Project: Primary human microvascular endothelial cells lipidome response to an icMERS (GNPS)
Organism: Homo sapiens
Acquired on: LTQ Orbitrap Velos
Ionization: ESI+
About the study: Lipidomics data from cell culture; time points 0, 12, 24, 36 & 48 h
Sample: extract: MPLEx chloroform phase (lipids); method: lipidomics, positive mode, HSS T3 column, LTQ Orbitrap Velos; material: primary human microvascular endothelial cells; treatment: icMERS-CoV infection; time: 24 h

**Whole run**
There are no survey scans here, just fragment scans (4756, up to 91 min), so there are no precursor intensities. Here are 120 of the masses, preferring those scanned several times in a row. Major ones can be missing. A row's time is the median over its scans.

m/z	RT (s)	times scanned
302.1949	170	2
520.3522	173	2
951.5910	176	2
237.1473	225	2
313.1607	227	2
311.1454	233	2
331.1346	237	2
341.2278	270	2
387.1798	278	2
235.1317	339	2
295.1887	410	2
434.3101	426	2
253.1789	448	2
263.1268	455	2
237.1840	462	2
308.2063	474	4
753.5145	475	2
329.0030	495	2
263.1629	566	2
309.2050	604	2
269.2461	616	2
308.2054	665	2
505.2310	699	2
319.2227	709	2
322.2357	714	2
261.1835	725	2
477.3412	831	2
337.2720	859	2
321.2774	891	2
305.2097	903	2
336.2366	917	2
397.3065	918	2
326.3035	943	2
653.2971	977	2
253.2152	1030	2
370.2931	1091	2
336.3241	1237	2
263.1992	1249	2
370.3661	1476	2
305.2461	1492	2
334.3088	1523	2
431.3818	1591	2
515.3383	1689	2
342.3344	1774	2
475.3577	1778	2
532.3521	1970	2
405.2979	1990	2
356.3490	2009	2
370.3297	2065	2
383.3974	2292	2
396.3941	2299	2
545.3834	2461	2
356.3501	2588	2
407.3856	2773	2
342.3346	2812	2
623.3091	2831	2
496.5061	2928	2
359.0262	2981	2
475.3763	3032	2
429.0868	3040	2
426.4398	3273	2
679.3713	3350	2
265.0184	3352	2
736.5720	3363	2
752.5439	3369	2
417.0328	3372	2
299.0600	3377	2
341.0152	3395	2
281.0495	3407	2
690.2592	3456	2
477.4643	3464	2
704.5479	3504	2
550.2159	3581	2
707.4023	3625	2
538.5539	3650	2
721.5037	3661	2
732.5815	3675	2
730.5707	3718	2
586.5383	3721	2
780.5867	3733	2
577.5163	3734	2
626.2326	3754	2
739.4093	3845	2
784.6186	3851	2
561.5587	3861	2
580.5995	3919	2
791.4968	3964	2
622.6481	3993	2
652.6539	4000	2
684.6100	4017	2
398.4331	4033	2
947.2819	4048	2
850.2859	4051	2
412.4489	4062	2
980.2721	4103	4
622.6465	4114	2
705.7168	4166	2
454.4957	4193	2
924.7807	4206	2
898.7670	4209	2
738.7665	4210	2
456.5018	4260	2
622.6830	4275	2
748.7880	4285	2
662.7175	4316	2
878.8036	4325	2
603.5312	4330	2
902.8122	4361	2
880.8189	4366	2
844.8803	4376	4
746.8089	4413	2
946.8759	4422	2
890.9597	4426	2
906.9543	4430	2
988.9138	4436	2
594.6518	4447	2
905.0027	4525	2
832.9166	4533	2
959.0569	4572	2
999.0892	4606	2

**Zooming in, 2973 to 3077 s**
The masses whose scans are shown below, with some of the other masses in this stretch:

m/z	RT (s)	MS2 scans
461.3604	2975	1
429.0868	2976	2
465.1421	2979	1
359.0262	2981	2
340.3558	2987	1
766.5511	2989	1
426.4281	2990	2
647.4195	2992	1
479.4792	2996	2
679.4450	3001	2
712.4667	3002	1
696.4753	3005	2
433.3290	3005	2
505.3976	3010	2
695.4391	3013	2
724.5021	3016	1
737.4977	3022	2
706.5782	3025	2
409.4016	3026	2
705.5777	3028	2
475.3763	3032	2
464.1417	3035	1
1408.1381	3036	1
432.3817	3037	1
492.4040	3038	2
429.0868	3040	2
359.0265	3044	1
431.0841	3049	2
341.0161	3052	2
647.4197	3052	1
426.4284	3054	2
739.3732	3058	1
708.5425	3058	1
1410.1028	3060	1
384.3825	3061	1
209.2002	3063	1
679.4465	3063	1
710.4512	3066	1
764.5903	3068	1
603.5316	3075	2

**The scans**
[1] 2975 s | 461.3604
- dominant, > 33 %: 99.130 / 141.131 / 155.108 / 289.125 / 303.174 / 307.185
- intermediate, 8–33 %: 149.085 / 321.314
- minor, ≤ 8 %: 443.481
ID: Tentative composition C29H49O4+. A better scan would help confirm this. Much of the strong signal is not assigned to this ion.

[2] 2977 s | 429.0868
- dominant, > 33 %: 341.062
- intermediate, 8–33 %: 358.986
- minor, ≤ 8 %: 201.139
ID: Likely siloxane background ion. A better scan would help confirm this. Estimated probability 0.93.

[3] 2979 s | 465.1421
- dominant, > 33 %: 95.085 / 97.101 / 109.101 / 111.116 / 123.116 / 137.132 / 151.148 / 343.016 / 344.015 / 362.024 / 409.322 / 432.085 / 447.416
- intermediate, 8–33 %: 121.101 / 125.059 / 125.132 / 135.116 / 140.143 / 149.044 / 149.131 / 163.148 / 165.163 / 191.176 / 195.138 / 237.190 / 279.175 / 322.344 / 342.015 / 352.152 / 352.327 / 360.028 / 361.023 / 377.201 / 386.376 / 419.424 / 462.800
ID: Fragments with one fitting formula: 165.163 C12H21+, 163.148 C12H19+, 151.148 C11H19+, 149.131 C11H17+, 140.143 C9H18N+, 137.132 C10H17+, 135.116 C10H15+, 125.132 C9H17+, 125.059 C7H9O2+, 123.116 C9H15+, 121.101 C9H13+, 111.116 C8H15+, 109.101 C8H13+, 97.101 C7H13+, 95.085 C7H11+. Formula: undetermined. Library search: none.

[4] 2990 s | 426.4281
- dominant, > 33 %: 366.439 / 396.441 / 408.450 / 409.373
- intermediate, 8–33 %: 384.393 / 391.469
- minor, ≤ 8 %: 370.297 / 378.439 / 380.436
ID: Tentative composition C27H56NO2+. A better scan would help confirm this. Much of the strong signal is not assigned to this ion.

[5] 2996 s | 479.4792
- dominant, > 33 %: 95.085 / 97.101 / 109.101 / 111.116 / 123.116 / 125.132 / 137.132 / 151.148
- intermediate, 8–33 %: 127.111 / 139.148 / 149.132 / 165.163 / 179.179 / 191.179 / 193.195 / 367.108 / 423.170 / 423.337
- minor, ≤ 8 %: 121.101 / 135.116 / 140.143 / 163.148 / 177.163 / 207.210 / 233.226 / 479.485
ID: Tentative composition C32H63O2+. A better scan would help confirm this. Estimated probability 0.65.
Peak formulas, by exact mass:
- 95.085 C7H11+
- 97.101 C7H13+
- 109.101 C8H13+
- 111.116 C8H15+
- 121.101 C9H13+
- 123.116 C9H15+
- 125.132 C9H17+
- 127.111 C8H15O+
- 135.116 C10H15+
- 137.132 C10H17+
- 139.148 C10H19+
- 149.132 C11H17+
- 151.148 C11H19+
- 163.148 C12H19+
- 165.163 C12H21+
- 177.163 C13H21+
- 179.179 C13H23+
- 191.179 C14H23+
- 193.195 C14H25+
- 207.210 C15H27+
- 233.226 C17H29+
- 479.485 precursor

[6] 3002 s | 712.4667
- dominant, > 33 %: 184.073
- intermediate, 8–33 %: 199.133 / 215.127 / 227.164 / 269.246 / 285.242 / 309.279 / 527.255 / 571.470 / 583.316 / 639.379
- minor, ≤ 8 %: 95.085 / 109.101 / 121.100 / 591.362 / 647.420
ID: Fragments with one fitting formula: 109.101 C8H13+, 95.085 C7H11+. Ranked ion formulas (unconfirmed): C42H67NO6P+ 0.38. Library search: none.

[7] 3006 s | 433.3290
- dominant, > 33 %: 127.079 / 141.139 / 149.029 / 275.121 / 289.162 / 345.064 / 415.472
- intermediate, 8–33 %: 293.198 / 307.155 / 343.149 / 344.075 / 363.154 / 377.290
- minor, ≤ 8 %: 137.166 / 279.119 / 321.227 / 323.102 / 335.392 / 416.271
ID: Tentative composition C27H45O4+. A better scan would help confirm this.

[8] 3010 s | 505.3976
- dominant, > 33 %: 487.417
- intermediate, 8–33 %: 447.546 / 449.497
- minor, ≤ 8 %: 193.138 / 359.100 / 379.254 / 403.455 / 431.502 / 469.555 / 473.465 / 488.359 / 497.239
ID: Tentative composition C30H53N2O4+. A better scan would help confirm this.

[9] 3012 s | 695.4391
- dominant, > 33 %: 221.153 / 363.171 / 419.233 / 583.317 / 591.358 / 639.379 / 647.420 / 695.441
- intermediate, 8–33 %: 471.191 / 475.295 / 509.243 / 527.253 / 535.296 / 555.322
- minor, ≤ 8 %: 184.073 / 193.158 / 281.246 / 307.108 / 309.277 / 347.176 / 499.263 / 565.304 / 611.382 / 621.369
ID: Neutral losses: C4H8 to 639.379. Ranked ion formulas (unconfirmed): C42H64O6P+ 0.55. Top candidate: [M+H]+ of C42H63O6P. If C42H64O6P+: peaks explained: 647.420 C41H60O4P+, 639.379 C38H56O6P+, 621.369 C38H54O5P+, 611.382 C37H56O5P+, 591.358 C37H52O4P+, 583.317 C34H48O6P+, 565.304 C34H46O5P+, 555.322 C33H48O5P+, 535.296 C33H44O4P+, 527.253 C30H40O6P+, 509.243 C30H38O5P+, 475.295 C28H44O4P+, 471.191 C26H32O6P+, 419.233 C24H36O4P+, 363.171 C20H28O4P+, 347.176 C20H28O3P+, 307.108 C16H20O4P+, 281.246 C18H33O2+, 221.153 C14H21O2+, 193.158 C13H21O+. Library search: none.

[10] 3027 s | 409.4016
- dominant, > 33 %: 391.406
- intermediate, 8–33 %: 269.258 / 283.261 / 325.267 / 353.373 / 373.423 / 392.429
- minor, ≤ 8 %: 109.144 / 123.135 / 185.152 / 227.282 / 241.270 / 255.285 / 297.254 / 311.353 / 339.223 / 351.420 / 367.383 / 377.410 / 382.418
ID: The ion is C27H53O2+. A better scan would help confirm this. Much of the strong signal is not assigned to this ion.

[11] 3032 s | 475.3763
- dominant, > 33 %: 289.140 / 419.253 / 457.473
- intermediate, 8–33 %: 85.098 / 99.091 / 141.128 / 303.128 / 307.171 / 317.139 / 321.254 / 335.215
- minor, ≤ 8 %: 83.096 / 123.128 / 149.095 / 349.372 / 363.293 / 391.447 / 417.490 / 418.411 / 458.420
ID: Tentative composition C30H51O4+. A better scan would help confirm this. Much of the strong signal is not assigned to this ion.

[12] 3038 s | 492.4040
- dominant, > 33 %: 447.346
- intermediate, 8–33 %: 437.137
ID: Ranked ion formulas (unconfirmed): C30H54NO4+ 0.14. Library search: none.

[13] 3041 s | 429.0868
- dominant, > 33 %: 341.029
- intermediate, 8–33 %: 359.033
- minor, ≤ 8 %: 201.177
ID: Likely siloxane background ion. A better scan would help confirm this. Estimated probability 0.93.

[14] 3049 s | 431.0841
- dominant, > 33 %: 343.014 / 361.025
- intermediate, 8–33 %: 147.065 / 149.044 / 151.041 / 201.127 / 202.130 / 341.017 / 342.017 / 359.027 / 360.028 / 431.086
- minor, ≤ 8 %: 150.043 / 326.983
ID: Likely metal adduct ion. Estimated probability 0.54.

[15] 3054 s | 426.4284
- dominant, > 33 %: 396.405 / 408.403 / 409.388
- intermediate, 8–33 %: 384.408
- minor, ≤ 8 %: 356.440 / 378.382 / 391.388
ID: Tentative composition C27H56NO2+. Much of the strong signal is not assigned to this ion.

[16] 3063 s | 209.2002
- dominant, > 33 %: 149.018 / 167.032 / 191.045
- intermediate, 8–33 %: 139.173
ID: The ion is C13H25N2+. A better scan would help confirm this. Much of the strong signal is not assigned to this ion.

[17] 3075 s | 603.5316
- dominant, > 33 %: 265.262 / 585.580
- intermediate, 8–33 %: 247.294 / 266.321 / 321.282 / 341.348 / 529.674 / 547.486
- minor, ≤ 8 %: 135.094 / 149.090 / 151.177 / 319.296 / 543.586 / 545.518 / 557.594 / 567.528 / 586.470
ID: Tentative composition C39H71O4+.

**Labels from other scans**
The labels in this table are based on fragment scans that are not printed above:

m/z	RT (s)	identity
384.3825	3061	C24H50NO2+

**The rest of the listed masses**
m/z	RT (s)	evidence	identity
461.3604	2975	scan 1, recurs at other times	tentatively C29H49O4+ (the spectrum may be mixed) (perhaps background, or a peak's tail)
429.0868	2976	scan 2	probably a siloxane background ion
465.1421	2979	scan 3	no label
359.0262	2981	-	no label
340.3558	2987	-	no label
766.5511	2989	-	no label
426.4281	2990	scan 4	tentatively C27H56NO2+ (the spectrum may be mixed)
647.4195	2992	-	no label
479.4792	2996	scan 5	tentatively C32H63O2+
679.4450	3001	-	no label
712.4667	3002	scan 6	no label
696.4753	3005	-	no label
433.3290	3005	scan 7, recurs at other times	tentatively C27H45O4+ (perhaps background, or a peak's tail)
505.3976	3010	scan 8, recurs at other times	tentatively C30H53N2O4+ (perhaps background, or a peak's tail)
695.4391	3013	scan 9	no label
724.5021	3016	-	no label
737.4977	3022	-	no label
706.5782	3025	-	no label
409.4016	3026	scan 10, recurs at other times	probably C27H53O2+ (the spectrum may be mixed) (perhaps background, or a peak's tail)
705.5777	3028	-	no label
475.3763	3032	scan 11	tentatively C30H51O4+ (the spectrum may be mixed)
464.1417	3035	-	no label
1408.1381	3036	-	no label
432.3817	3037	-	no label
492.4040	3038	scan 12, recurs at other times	no label (perhaps background, or a peak's tail)
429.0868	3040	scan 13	probably a siloxane background ion
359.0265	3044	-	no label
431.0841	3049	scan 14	probably a metal adduct ion
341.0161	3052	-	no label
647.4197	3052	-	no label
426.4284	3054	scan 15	tentatively C27H56NO2+ (the spectrum may be mixed)
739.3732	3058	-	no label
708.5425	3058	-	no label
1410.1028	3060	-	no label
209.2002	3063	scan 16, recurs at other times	probably C13H25N2+ (the spectrum may be mixed) (perhaps background, or a peak's tail)
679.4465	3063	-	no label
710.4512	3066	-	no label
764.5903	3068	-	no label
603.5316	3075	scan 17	tentatively C39H71O4+